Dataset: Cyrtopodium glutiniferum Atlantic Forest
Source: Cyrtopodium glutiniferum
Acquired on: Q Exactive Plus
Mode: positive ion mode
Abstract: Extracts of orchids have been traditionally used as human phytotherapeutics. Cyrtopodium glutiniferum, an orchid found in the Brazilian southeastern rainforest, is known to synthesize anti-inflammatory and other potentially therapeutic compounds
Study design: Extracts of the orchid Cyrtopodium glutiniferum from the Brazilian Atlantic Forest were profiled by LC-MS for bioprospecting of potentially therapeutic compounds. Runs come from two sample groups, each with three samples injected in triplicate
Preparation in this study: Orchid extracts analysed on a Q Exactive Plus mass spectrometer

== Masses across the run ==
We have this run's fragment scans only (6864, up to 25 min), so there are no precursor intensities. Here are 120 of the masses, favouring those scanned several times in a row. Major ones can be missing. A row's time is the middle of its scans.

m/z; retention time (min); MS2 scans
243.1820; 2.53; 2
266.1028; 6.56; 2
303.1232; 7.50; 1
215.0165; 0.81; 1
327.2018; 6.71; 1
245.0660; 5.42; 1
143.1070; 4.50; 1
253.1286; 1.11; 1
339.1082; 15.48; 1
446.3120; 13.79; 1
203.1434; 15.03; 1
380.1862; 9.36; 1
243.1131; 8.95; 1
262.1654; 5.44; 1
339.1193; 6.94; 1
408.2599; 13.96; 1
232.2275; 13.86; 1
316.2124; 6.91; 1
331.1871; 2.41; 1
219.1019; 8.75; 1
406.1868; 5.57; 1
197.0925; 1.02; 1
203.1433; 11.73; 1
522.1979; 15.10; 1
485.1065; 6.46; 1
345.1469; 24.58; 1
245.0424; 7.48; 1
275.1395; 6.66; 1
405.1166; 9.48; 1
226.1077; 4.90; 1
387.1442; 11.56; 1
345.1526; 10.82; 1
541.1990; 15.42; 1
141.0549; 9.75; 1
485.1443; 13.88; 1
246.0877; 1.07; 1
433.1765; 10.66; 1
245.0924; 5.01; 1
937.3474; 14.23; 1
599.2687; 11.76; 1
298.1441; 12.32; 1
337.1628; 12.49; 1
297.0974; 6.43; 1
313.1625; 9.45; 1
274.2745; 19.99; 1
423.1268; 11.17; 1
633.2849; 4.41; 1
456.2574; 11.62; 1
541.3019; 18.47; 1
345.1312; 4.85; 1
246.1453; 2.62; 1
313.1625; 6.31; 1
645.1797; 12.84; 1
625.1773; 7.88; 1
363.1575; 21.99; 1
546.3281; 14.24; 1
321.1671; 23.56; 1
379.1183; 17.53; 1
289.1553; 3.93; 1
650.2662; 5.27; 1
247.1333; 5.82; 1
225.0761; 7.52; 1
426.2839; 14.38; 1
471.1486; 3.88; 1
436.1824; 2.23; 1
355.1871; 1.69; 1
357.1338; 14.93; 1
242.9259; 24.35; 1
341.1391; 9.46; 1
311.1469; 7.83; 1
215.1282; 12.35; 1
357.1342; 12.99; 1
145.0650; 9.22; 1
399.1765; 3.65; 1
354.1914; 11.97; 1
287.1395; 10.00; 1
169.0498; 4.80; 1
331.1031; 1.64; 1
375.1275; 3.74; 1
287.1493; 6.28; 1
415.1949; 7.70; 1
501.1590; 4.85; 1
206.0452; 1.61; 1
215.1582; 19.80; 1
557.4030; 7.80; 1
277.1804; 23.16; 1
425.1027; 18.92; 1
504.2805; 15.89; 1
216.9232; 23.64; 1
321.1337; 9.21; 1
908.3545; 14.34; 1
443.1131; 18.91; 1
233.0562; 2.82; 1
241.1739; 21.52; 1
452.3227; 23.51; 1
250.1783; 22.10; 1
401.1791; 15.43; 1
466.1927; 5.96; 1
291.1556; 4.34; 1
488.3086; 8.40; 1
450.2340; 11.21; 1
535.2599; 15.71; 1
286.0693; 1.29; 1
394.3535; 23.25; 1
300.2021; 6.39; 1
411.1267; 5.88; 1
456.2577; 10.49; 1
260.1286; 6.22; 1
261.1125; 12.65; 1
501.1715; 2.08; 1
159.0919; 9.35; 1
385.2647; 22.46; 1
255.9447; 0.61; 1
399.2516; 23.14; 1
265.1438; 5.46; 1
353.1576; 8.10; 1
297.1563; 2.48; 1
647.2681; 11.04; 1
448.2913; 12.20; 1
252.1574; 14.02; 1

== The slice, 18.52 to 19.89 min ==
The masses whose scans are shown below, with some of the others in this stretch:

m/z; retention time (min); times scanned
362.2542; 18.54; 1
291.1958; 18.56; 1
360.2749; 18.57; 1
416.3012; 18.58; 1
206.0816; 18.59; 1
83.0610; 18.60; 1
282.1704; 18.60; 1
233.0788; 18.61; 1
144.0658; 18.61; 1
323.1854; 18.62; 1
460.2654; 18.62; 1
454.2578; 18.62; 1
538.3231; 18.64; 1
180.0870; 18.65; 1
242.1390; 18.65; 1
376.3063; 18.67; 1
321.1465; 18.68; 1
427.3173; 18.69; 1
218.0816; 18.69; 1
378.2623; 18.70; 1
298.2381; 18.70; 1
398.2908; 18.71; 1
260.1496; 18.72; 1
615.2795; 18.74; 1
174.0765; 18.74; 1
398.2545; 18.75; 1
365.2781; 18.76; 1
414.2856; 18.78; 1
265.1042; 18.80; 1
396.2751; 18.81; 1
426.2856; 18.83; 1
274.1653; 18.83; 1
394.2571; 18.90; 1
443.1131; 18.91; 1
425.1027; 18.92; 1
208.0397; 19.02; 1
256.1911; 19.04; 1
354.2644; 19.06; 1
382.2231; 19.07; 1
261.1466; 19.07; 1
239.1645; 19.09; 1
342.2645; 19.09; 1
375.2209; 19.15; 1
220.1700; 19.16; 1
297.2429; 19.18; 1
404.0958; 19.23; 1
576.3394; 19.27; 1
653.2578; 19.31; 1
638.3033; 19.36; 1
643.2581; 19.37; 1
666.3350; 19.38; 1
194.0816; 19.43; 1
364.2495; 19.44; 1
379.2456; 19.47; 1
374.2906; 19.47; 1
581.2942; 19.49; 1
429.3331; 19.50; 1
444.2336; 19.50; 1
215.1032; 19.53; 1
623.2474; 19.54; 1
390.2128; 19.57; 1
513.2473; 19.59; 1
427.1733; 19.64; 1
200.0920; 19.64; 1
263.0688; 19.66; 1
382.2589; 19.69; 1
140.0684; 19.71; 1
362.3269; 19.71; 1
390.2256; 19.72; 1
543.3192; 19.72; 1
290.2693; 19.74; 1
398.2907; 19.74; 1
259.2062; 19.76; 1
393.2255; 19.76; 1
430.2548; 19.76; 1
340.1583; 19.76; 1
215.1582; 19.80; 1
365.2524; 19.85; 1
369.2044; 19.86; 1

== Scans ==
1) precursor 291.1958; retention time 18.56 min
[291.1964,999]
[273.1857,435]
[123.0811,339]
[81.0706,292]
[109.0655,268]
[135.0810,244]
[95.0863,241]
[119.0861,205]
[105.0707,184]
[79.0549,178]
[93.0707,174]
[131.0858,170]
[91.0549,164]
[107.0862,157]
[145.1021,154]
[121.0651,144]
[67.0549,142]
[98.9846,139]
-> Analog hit: FA 18:3;O2 | [M+H-H2O]+ | delta -2.0157 | -H2. Ion formula C18H27O3+. The scaffold is a hypothesis.
Annotated peaks: 291.1964 = precursor; 273.1857 = C18H25O2+ (loss of H2O); 145.1021 = C11H13+ (loss of C7H14O3); 135.0810 = C9H11O+ (loss of C9H16O2); 131.0858 = C10H11+ (loss of C8H16O3); 123.0811 = C8H11O+ (loss of C10H16O2); 121.0651 = C8H9O+ (loss of C10H18O2); 119.0861 = C9H11+ (loss of C9H16O3); 109.0655 = C7H9O+ (loss of C11H18O2); 107.0862 = C8H11+ (loss of C10H16O3); 105.0707 = C8H9+ (loss of C10H18O3); 95.0863 = C7H11+ (loss of C11H16O3); 93.0707 = C7H9+ (loss of C11H18O3); 91.0549 = C7H7+; 81.0706 = C6H9+; 79.0549 = C6H7+; 67.0549 = C5H7+

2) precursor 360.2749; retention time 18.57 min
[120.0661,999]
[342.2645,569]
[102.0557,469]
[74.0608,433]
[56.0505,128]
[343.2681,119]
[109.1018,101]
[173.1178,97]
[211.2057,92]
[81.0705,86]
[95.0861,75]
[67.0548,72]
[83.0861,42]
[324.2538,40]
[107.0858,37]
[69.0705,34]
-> Ion C19H38NO5+, likely [M+H]+ of C19H37NO5; structure open. Class: Carboxylic acids and derivatives.
Annotated peaks: 173.1178 = C9H17O3+ (loss of C10H21NO2); 120.0661 = C4H10NO3+; 109.1018 = C8H13+; 102.0557 = C4H8NO2+; 95.0861 = C7H11+; 83.0861 = C6H11+; 81.0705 = C6H9+; 74.0608 = C3H8NO+; 67.0548 = C5H7+; 56.0505 = C3H6N+

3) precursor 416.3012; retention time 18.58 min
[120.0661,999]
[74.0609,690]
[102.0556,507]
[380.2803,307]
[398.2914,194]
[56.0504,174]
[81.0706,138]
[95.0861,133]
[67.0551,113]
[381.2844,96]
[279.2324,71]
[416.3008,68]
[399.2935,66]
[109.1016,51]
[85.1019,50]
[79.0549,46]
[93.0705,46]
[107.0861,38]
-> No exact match. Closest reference: 3-hydroxyhexadecanoyl homoserine, CCCCCCCCCCCCCC(O)CC(=O)NC(CCO)C(=O)O ([M+H]+ 374.2901), shifted by +42.0106 (+C2H2O). Ion C22H42NO6+, neutral C22H41NO6. The link is tentative.
Annotated peaks: 416.3008 = precursor; 398.2914 = C22H40NO5+ (loss of H2O); 279.2324 = C18H31O2+ (loss of C4H11NO4); 120.0661 = C4H10NO3+; 109.1016 = C8H13+; 107.0861 = C8H11+; 102.0556 = C4H8NO2+; 95.0861 = C7H11+; 93.0705 = C7H9+; 85.1019 = C6H13+; 81.0706 = C6H9+; 79.0549 = C6H7+; 74.0609 = C3H8NO+; 67.0551 = C5H7+; 56.0504 = C3H6N+

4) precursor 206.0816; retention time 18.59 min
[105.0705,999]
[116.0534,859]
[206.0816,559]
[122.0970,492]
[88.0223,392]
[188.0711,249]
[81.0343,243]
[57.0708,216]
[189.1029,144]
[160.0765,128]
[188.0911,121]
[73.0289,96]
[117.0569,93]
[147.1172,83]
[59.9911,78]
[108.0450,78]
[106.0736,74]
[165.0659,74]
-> The ion is C11H12NO3+.
Annotated peaks: 206.0816 = precursor; 188.0711 = C11H10NO2+ (loss of H2O); 160.0765 = C10H10NO+ (loss of CH2O2); 122.0970 = C8H12N+ (loss of C3O3); 108.0450 = C6H6NO+ (loss of C5H6O2); 105.0705 = C8H9+ (loss of C3H3NO3); 81.0343 = C5H5O+ (loss of C6H7NO2); 73.0289 = C3H5O2+ (loss of C8H7NO)

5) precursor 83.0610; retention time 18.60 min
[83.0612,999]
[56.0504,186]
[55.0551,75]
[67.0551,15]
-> Tentative composition C4H7N2+.
Ranked candidates for C4H6N2 [M+H]+: Fomepizole, Cc1cn[nH]c1, p=9%; 4-methylimidazole, Cc1cnc[nH]1, p=7%; 1-Methylimidazole, Cn1ccnc1, p=5%; 2-Methylimidazole, Cc1ncc[nH]1, p=4%; none of these, p=75%
Annotated peaks: 83.0612 = precursor; 56.0504 = C3H6N+ (loss of HCN)

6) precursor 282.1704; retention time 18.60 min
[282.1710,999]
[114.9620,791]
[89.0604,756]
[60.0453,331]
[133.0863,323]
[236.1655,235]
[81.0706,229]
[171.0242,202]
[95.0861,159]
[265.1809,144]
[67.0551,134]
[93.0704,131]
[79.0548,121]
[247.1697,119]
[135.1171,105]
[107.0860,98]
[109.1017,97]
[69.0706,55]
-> The ion is C15H24NO4+.
Annotated peaks: 282.1710 = precursor; 236.1655 = C14H22NO2+ (loss of CH2O2); 135.1171 = C10H15+ (loss of C5H9NO4); 109.1017 = C8H13+ (loss of C7H11NO4); 107.0860 = C8H11+ (loss of C7H13NO4); 95.0861 = C7H11+ (loss of C8H13NO4); 93.0704 = C7H9+ (loss of C8H15NO4); 81.0706 = C6H9+; 79.0548 = C6H7+; 69.0706 = C5H9+; 67.0551 = C5H7+; 60.0453 = C2H6NO+

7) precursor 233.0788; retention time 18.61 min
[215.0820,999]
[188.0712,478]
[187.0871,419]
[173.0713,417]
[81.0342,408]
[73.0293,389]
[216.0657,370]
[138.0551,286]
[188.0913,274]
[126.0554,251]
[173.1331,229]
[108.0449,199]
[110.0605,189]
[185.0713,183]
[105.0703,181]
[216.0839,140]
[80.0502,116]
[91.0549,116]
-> Tentative composition C11H14NaO4+. This spectrum alone may not be enough to confirm it. Much of the strong signal is not assigned to this ion.

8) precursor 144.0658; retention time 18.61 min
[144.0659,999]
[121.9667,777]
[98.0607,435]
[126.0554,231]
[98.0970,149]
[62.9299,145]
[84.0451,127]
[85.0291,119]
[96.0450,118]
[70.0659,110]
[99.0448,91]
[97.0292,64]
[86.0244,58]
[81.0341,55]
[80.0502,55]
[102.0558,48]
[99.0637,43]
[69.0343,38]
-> The ion is C6H10NO3+.
Annotated peaks: 144.0659 = precursor; 126.0554 = C6H8NO2+ (loss of H2O); 102.0558 = C4H8NO2+ (loss of C2H2O); 99.0448 = C5H7O2+ (loss of CH3NO); 98.0607 = C5H8NO+ (loss of CH2O2); 97.0292 = C5H5O2+ (loss of CH5NO); 96.0450 = C5H6NO+ (loss of CH4O2); 86.0244 = C3H4NO2+ (loss of C3H6O); 85.0291 = C4H5O2+ (loss of C2H5NO); 84.0451 = C4H6NO+ (loss of C2H4O2); 81.0341 = C5H5O+ (loss of CH5NO2); 80.0502 = C5H6N+ (loss of CH2O2 + H2O); 70.0659 = C4H8N+ (loss of C2H2O3); 69.0343 = C4H5O+ (loss of C2H5NO2)

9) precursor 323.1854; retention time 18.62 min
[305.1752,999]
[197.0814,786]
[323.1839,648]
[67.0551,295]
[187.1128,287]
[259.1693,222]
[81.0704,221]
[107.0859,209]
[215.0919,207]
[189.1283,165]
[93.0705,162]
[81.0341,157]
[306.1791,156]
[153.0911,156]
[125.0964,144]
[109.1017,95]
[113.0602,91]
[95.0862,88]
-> Mass differences fit H2O to 305.1752, CH2O2 + H2O to 259.1693. Low-mass fragments fit 125.0964 C8H13O+, 113.0602 C6H9O2+, 109.1017 C8H13+, 107.0859 C8H11+, 95.0862 C7H11+, 93.0705 C7H9+, 81.0704 C6H9+, 81.0341 C5H5O+.

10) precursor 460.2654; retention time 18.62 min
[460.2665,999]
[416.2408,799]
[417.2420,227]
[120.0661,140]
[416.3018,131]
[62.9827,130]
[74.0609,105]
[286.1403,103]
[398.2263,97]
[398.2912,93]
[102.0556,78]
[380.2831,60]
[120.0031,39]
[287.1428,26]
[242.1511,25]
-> Comes out with scan 3, and together they fit one molecule, C22H41NO6, as [M+H]+ there and [M+2Na-H]+ here. From this scan alone: Low-mass fragments fit 120.0661 C4H10NO3+, 102.0556 C4H8NO2+.

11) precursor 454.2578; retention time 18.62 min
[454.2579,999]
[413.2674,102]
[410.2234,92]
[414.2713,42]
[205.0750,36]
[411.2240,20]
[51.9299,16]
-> Comes out with scan 3, and the two masses fit one molecule, C22H41NO6, as [M+H]+ there and [M+K]+ here. The ion is then C22H41KNO6+.

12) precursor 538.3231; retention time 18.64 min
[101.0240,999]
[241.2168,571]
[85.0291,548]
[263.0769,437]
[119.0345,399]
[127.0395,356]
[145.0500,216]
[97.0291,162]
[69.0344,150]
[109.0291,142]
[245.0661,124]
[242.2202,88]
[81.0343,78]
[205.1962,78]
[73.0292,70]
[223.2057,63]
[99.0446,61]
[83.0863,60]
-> Ion C25H48NO11+, likely [M+NH4]+ of C25H44O11; structure open.
Annotated peaks: 263.0769 = C10H15O8+; 245.0661 = C10H13O7+; 241.2168 = C15H29O2+; 205.1962 = C15H25+; 145.0500 = C6H9O4+; 127.0395 = C6H7O3+; 119.0345 = C4H7O4+; 109.0291 = C6H5O2+; 101.0240 = C4H5O3+; 99.0446 = C5H7O2+; 97.0291 = C5H5O2+; 85.0291 = C4H5O2+; 83.0863 = C6H11+; 81.0343 = C5H5O+; 73.0292 = C3H5O2+; 69.0344 = C4H5O+

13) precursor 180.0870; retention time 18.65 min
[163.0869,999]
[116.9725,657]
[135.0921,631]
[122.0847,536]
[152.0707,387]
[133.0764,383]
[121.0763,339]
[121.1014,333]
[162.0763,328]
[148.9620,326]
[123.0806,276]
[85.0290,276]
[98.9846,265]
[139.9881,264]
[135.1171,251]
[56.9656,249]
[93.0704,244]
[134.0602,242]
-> Ion C6H14NO5+, likely [M+H]+ of C6H13NO5; structure open. Much of the strong signal is not assigned to this ion.

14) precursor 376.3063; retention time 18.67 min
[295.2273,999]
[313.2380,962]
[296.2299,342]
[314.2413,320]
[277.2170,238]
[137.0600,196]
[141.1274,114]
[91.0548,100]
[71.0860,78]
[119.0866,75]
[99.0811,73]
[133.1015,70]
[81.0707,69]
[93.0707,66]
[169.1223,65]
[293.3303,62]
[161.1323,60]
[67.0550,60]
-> Ion C20H42NO5+, likely [M+NH4]+ of C20H38O5; structure open.
Annotated peaks: 313.2380 = C18H33O4+; 295.2273 = C18H31O3+; 277.2170 = C18H29O2+; 169.1223 = C10H17O2+; 141.1274 = C9H17O+; 137.0600 = C8H9O2+; 133.1015 = C10H13+; 119.0866 = C9H11+; 99.0811 = C6H11O+; 93.0707 = C7H9+; 91.0548 = C7H7+; 81.0707 = C6H9+; 71.0860 = C5H11+; 67.0550 = C5H7+

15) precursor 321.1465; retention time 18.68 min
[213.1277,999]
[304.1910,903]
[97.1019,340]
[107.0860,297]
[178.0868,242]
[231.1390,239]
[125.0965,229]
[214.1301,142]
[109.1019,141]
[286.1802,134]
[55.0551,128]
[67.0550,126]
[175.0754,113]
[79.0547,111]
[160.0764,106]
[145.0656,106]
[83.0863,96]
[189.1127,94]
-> Low-mass fragments fit 125.0965 C8H13O+, 109.1019 C8H13+, 107.0860 C8H11+, 97.1019 C7H13+, 83.0863 C6H11+, 79.0547 C6H7+, 67.0550 C5H7+.

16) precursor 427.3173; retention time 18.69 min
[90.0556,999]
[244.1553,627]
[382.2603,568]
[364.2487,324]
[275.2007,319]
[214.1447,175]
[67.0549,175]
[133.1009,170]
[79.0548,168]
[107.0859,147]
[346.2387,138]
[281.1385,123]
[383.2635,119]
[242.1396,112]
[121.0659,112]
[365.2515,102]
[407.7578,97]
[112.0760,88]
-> Ion C23H43N2O5+, likely [M+NH4]+ of C23H39NO5; structure open.
Annotated peaks: 382.2603 = C21H36NO5+ (loss of C2H7N); 346.2387 = C21H32NO3+; 244.1553 = C12H22NO4+ (loss of C11H21NO); 242.1396 = C12H20NO4+ (loss of C11H23NO); 214.1447 = C11H20NO3+; 133.1009 = C10H13+; 121.0659 = C8H9O+; 112.0760 = C6H10NO+; 107.0859 = C8H11+; 90.0556 = C3H8NO2+; 79.0548 = C6H7+; 67.0549 = C5H7+

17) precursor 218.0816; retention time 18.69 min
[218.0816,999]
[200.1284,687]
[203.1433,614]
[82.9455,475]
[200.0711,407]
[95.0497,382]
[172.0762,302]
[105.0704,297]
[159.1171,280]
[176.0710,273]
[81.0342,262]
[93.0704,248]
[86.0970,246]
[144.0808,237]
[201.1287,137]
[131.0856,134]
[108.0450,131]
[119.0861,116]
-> The ion is C12H12NO3+. This ion alone may not settle the call.
Annotated peaks: 218.0816 = precursor; 200.0711 = C12H10NO2+ (loss of H2O); 176.0710 = C10H10NO2+ (loss of C2H2O); 172.0762 = C11H10NO+ (loss of CH2O2); 144.0808 = C10H10N+ (loss of C2H2O3); 131.0856 = C10H11+ (loss of C2HNO3); 119.0861 = C9H11+ (loss of C3HNO3); 108.0450 = C6H6NO+ (loss of C6H6O2); 105.0704 = C8H9+ (loss of C4H3NO3); 95.0497 = C6H7O+ (loss of C6H5NO2); 93.0704 = C7H9+ (loss of C5H3NO3); 81.0342 = C5H5O+ (loss of C7H7NO2)

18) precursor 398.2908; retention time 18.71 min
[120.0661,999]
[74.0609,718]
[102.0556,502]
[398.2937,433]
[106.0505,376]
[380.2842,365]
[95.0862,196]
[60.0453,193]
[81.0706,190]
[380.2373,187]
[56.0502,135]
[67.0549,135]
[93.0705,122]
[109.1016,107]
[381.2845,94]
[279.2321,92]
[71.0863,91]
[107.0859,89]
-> Level 3: related to FA 14:1 amide of threonine, with +C4H6O (+70.0419 Da). That gives C22H39NO5 ([M+H]+). The formula is firmer than the structure.
Annotated peaks: 398.2937 = precursor; 120.0661 = C4H10NO3+; 109.1016 = C8H13+; 107.0859 = C8H11+; 106.0505 = C3H8NO3+; 102.0556 = C4H8NO2+; 95.0862 = C7H11+; 93.0705 = C7H9+; 81.0706 = C6H9+; 74.0609 = C3H8NO+; 67.0549 = C5H7+; 60.0453 = C2H6NO+; 56.0502 = C3H6N+

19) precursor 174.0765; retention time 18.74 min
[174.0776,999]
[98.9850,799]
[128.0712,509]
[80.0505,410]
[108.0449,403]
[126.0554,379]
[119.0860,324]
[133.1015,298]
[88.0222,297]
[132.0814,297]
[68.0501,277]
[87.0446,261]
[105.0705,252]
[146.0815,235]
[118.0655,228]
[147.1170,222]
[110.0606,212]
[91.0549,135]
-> Tentative composition C7H12NO4+.
Annotated peaks: 174.0776 = precursor; 146.0815 = C6H12NO3+ (loss of CO); 128.0712 = C6H10NO2+ (loss of CH2O2); 126.0554 = C6H8NO2+ (loss of CH4O2); 110.0606 = C6H8NO+ (loss of CH2O2 + H2O); 108.0449 = C6H6NO+; 87.0446 = C4H7O2+ (loss of C3H5NO2); 80.0505 = C5H6N+ (loss of C2H6O4); 68.0501 = C4H6N+ (loss of C3H6O4)

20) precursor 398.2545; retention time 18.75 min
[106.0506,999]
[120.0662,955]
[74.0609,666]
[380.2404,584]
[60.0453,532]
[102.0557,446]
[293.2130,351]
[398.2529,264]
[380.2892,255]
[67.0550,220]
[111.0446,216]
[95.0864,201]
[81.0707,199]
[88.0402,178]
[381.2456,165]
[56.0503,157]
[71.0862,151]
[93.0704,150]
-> Ion C21H36NO6+, likely [M+H]+ of C21H35NO6; structure open.
Annotated peaks: 398.2529 = precursor; 293.2130 = C18H29O3+ (loss of C3H7NO3); 120.0662 = C4H10NO3+; 111.0446 = C6H7O2+; 106.0506 = C3H8NO3+; 102.0557 = C4H8NO2+; 95.0864 = C7H11+; 93.0704 = C7H9+; 88.0402 = C3H6NO2+; 81.0707 = C6H9+; 74.0609 = C3H8NO+; 71.0862 = C5H11+; 67.0550 = C5H7+; 60.0453 = C2H6NO+; 56.0503 = C3H6N+

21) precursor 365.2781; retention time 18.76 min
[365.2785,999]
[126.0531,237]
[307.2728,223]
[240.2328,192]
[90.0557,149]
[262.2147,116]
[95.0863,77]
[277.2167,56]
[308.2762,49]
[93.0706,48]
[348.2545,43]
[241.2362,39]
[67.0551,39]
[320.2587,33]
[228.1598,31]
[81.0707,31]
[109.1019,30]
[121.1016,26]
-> [M+Na]+ of C19H38N2O3; probably Lauramidopropyl betaine, CCCCCCCCCCCC(=O)NCCC[N+](C)(C)CC(=O)[O-] or a near isomer. Class: Carboxylic acids and derivatives.
Annotated peaks: 365.2785 = precursor; 320.2587 = C18H35NNaO2+ (loss of CH3NO); 307.2728 = C17H36N2NaO+ (loss of C2H2O2); 277.2167 = C18H29O2+; 262.2147 = C15H29NNaO+ (loss of C4H9NO2); 240.2328 = C15H30NO+ (loss of C4H8NNaO2); 228.1598 = C12H22NO3+ (loss of C7H16NNa); 126.0531 = C4H9NNaO2+; 121.1016 = C9H13+; 109.1019 = C8H13+; 95.0863 = C7H11+; 93.0706 = C7H9+; 90.0557 = C3H8NO2+; 81.0707 = C6H9+; 67.0551 = C5H7+

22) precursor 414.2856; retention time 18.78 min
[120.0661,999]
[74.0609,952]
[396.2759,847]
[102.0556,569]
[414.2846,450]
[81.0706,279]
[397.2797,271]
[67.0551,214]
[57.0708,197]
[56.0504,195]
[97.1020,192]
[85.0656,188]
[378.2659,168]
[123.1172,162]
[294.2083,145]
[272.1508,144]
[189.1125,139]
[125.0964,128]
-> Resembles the [M+H]+ spectrum of FA 16:1 amide of homoserine (m/z 356.2795); the precursor differs by +C2H2O2. That gives C22H39NO6 ([M+H]+). The formula is firmer than the structure.
Annotated peaks: 414.2846 = precursor; 396.2759 = C22H38NO5+ (loss of H2O); 378.2659 = C22H36NO4+ (loss of 2 H2O); 123.1172 = C9H15+; 120.0661 = C4H10NO3+; 102.0556 = C4H8NO2+; 97.1020 = C7H13+; 81.0706 = C6H9+; 74.0609 = C3H8NO+; 67.0551 = C5H7+; 57.0708 = C4H9+; 56.0504 = C3H6N+

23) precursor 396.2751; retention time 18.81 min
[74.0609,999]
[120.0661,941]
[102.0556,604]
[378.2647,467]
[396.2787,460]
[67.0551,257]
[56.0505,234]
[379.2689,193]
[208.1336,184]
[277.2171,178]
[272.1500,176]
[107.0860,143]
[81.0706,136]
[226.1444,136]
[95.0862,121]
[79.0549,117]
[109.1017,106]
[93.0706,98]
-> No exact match. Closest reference: FA 18:3 amide of threonine ([M+H]+ 380.2795), shifted by +15.9949 (+O). Ion C22H38NO5+, neutral C22H37NO5. Treat the relationship as a lead only.
Annotated peaks: 396.2787 = precursor; 378.2647 = C22H36NO4+ (loss of H2O); 277.2171 = C18H29O2+ (loss of C4H9NO3); 208.1336 = C12H18NO2+ (loss of C10H20O3); 120.0661 = C4H10NO3+; 109.1017 = C8H13+; 107.0860 = C8H11+; 102.0556 = C4H8NO2+; 95.0862 = C7H11+; 93.0706 = C7H9+; 81.0706 = C6H9+; 79.0549 = C6H7+; 74.0609 = C3H8NO+; 67.0551 = C5H7+; 56.0505 = C3H6N+

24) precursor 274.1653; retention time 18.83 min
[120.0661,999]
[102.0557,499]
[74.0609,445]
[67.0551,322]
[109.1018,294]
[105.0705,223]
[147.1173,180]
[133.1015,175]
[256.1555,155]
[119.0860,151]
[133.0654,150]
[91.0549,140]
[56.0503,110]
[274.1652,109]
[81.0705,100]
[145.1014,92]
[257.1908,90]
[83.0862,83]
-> Ion C13H24NO5+, likely [M+H]+ of C13H23NO5; structure open.
Annotated peaks: 274.1652 = precursor; 256.1555 = C13H22NO4+ (loss of H2O); 147.1173 = C11H15+; 145.1014 = C11H13+; 133.1015 = C10H13+; 133.0654 = C9H9O+; 120.0661 = C4H10NO3+ (loss of C9H14O2); 119.0860 = C9H11+; 109.1018 = C8H13+ (loss of C5H11NO5); 105.0705 = C8H9+; 102.0557 = C4H8NO2+ (loss of C9H16O3); 91.0549 = C7H7+; 83.0862 = C6H11+ (loss of C7H13NO5); 81.0705 = C6H9+ (loss of C7H15NO5); 74.0609 = C3H8NO+; 67.0551 = C5H7+; 56.0503 = C3H6N+

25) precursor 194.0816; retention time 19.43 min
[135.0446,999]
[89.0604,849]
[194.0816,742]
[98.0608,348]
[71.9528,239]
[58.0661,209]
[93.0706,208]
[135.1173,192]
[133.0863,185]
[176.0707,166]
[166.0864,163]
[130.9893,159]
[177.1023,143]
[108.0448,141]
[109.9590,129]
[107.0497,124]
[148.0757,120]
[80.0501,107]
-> Ion C10H12NO3+, likely [M+H]+ of C10H11NO3; structure open.
Ranked candidates for C10H11NO3 [M+H]+: 4-(acetamidomethyl)benzoic acid, CC(=O)NCc1ccc(C(=O)O)cc1, p=7%; N-[(E)-2-(2,5-dihydroxyphenyl)ethenyl]-N-methylformamide, CN(C=O)C=Cc1cc(O)ccc1O, p=5%; none of these, p=88%
Annotated peaks: 194.0816 = precursor; 176.0707 = C10H10NO2+ (loss of H2O); 166.0864 = C9H12NO2+ (loss of CO); 148.0757 = C9H10NO+ (loss of CH2O2); 135.0446 = C8H7O2+ (loss of C2H5NO); 108.0448 = C6H6NO+ (loss of C4H6O2); 107.0497 = C7H7O+ (loss of C3H5NO2); 98.0608 = C5H8NO+ (loss of C5H4O2); 93.0706 = C7H9+ (loss of C3H3NO3); 89.0604 = C4H9O2+ (loss of C6H3NO); 80.0501 = C5H6N+ (loss of C5H6O3); 58.0661 = C3H8N+ (loss of C7H4O3)

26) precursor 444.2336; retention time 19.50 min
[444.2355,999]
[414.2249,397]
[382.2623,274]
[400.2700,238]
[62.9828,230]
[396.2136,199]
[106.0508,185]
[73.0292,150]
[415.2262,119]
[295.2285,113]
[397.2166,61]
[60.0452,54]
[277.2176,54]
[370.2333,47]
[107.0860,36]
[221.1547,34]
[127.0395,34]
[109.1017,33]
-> Mass differences fit CH2O to 414.2249, C2H2O3 to 370.2333. Low-mass fragments fit 127.0395 C6H7O3+, 109.1017 C8H13+, 107.0860 C8H11+, 106.0508 C3H8NO3+, 73.0292 C3H5O2+.

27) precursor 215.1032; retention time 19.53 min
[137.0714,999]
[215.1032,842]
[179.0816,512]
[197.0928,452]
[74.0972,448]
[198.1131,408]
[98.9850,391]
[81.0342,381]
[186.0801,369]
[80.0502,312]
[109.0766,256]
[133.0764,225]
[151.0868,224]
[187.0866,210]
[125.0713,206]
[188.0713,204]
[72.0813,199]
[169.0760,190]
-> Tentative composition C9H15N2O4+.
Annotated peaks: 215.1032 = precursor; 197.0928 = C9H13N2O3+ (loss of H2O); 179.0816 = C9H11N2O2+ (loss of 2 H2O); 151.0868 = C8H11N2O+ (loss of CH2O2 + H2O); 137.0714 = C7H9N2O+ (loss of C2H6O3); 133.0764 = C8H9N2+; 125.0713 = C6H9N2O+ (loss of C3H6O3); 109.0766 = C6H9N2+ (loss of C3H6O4); 81.0342 = C5H5O+ (loss of C4H10N2O3); 80.0502 = C5H6N+ (loss of C4H9NO4); 74.0972 = C4H12N+ (loss of C5H3NO4); 72.0813 = C4H10N+ (loss of C5H5NO4)

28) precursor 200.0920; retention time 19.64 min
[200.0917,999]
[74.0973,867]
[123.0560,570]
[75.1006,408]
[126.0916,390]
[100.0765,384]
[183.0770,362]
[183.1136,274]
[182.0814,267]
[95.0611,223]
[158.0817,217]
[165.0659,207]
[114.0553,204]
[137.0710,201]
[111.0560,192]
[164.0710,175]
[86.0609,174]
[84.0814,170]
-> Tentative composition C9H14NO4+.

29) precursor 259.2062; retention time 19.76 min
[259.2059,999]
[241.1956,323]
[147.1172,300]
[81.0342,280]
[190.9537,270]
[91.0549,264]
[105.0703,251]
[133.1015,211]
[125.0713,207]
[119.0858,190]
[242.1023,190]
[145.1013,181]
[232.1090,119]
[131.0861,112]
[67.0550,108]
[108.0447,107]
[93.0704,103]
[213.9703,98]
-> Mass differences fit H2O to 241.1956. Low-mass fragments fit 147.1172 C11H15+, 133.1015 C10H13+, 131.0861 C10H11+, 119.0858 C9H11+, 105.0703 C8H9+, 93.0704 C7H9+, 91.0549 C7H7+, 81.0342 C5H5O+, 67.0550 C5H7+. Commonly read as 91.0549 (benzyl or tropylium), though other structures fit.

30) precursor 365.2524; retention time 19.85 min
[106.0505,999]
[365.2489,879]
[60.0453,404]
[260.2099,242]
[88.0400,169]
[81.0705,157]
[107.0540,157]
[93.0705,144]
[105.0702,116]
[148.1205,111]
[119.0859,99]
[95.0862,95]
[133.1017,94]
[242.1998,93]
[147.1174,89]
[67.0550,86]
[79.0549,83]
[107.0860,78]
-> Low-mass fragments fit 147.1174 C11H15+, 133.1017 C10H13+, 119.0859 C9H11+, 107.0860 C8H11+, 106.0505 C3H8NO3+, 105.0702 C8H9+, 95.0862 C7H11+, 93.0705 C7H9+, 88.0400 C3H6NO2+, 81.0705 C6H9+, 79.0549 C6H7+, 67.0550 C5H7+.

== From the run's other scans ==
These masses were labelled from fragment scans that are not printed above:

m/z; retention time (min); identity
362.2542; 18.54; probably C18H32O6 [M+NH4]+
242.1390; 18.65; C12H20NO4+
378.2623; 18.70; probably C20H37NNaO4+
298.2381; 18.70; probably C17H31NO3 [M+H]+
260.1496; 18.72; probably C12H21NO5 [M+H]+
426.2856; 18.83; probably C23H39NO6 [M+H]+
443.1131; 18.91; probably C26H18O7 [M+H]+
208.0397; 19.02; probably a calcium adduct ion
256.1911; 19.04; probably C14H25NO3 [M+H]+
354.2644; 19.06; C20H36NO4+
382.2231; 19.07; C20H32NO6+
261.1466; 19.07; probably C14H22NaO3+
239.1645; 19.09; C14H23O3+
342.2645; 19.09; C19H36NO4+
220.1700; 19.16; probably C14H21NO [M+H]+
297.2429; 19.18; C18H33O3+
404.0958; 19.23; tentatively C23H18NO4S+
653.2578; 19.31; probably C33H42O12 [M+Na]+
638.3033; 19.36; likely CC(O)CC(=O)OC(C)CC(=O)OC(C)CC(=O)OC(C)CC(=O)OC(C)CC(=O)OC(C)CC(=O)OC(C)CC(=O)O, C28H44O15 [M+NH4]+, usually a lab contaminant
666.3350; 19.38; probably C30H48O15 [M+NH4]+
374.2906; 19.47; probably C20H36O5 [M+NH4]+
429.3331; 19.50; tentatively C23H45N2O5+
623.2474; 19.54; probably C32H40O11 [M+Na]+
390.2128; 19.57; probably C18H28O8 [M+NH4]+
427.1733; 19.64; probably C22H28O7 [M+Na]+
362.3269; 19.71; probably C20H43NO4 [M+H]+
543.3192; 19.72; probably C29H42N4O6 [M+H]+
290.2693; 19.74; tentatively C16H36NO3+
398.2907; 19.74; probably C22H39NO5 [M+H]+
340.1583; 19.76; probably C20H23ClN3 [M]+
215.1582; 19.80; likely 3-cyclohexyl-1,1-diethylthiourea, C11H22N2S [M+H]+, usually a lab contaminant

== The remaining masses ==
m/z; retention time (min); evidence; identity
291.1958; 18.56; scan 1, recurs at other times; C18H27O3+ (perhaps background, or a peak's tail)
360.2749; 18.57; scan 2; probably C19H37NO5 [M+H]+
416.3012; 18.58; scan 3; probably C22H41NO6 [M+H]+
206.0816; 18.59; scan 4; C11H12NO3+
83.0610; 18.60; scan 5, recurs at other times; tentatively C4H7N2+ (perhaps background, or a peak's tail)
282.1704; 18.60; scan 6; C15H24NO4+
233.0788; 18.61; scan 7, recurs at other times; tentatively C11H14NaO4+ (the spectrum may be mixed) (perhaps background, or a peak's tail)
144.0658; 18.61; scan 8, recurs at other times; C6H10NO3+ (perhaps background, or a peak's tail)
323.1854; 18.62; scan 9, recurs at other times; unknown (perhaps background, or a peak's tail)
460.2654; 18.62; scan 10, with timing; probably [M+2Na-H]+ of the molecule that gives 416.3012 (C22H41NO6)
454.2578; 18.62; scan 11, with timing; probably [M+K]+ of the molecule that gives 416.3012 (C22H41NO6)
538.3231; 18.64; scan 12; probably C25H44O11 [M+NH4]+
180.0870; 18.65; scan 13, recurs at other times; probably C6H13NO5 [M+H]+ (the spectrum may be mixed) (perhaps background, or a peak's tail)
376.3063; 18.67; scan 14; probably C20H38O5 [M+NH4]+
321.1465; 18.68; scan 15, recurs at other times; unknown (perhaps background, or a peak's tail)
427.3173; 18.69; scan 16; probably C23H39NO5 [M+NH4]+
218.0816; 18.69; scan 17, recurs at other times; probably C12H12NO3+ (perhaps background, or a peak's tail)
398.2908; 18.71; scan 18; probably C22H39NO5 [M+H]+
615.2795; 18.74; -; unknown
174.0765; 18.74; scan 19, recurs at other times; tentatively C7H12NO4+ (perhaps background, or a peak's tail)
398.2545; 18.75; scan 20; probably C21H35NO6 [M+H]+
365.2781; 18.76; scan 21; likely Lauramidopropyl betaine or an isomer, C19H38N2O3 [M+Na]+, usually a lab contaminant
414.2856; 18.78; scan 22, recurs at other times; probably C22H39NO6 [M+H]+ (perhaps background, or a peak's tail)
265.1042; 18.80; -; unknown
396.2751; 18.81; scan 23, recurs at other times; probably C22H37NO5 [M+H]+ (perhaps background, or a peak's tail)
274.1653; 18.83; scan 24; probably C13H23NO5 [M+H]+
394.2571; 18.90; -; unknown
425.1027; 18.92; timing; probably [M+H-H2O]+ of the molecule that gives 443.1131 (C26H18O7)
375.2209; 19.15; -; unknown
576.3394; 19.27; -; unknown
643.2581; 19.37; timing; probably [M+Na]+ of the molecule that gives 638.3033 (C28H44O15), usually a lab contaminant
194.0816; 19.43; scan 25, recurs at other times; probably C10H11NO3 [M+H]+ (perhaps background, or a peak's tail)
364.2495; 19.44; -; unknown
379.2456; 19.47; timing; probably [M+Na]+ of the molecule that gives 374.2906 (C20H36O5)
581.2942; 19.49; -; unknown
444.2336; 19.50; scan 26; unknown
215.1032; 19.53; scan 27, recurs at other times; tentatively C9H15N2O4+ (perhaps background, or a peak's tail)
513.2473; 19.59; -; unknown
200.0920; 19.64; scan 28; tentatively C9H14NO4+
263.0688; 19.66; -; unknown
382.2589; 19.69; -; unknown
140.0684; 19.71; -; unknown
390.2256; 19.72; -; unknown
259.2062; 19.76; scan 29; unknown
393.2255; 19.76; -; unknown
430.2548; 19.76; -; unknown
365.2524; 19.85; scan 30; unknown
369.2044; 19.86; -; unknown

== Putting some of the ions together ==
- At 18.58 min, 3 masses probably come from one molecule, C22H41NO6: 416.3012 [M+H]+, 454.2578 [M+K]+ and 460.2654 [M+2Na-H]+.
- At 18.91 min, 2 masses probably come from one molecule, C26H18O7: 443.1131 [M+H]+ and 425.1027 [M+H-H2O]+.
- At 19.36 min, 2 masses probably come from one molecule, likely CC(O)CC(=O)OC(C)CC(=O)OC(C)CC(=O)OC(C)CC(=O)OC(C)CC(=O)OC(C)CC(=O)OC(C)CC(=O)O (C28H44O15), usually a lab contaminant: 638.3033 [M+NH4]+ and 643.2581 [M+Na]+.
- At 19.47 min, 2 masses probably come from one molecule, C20H36O5: 374.2906 [M+NH4]+ and 379.2456 [M+Na]+.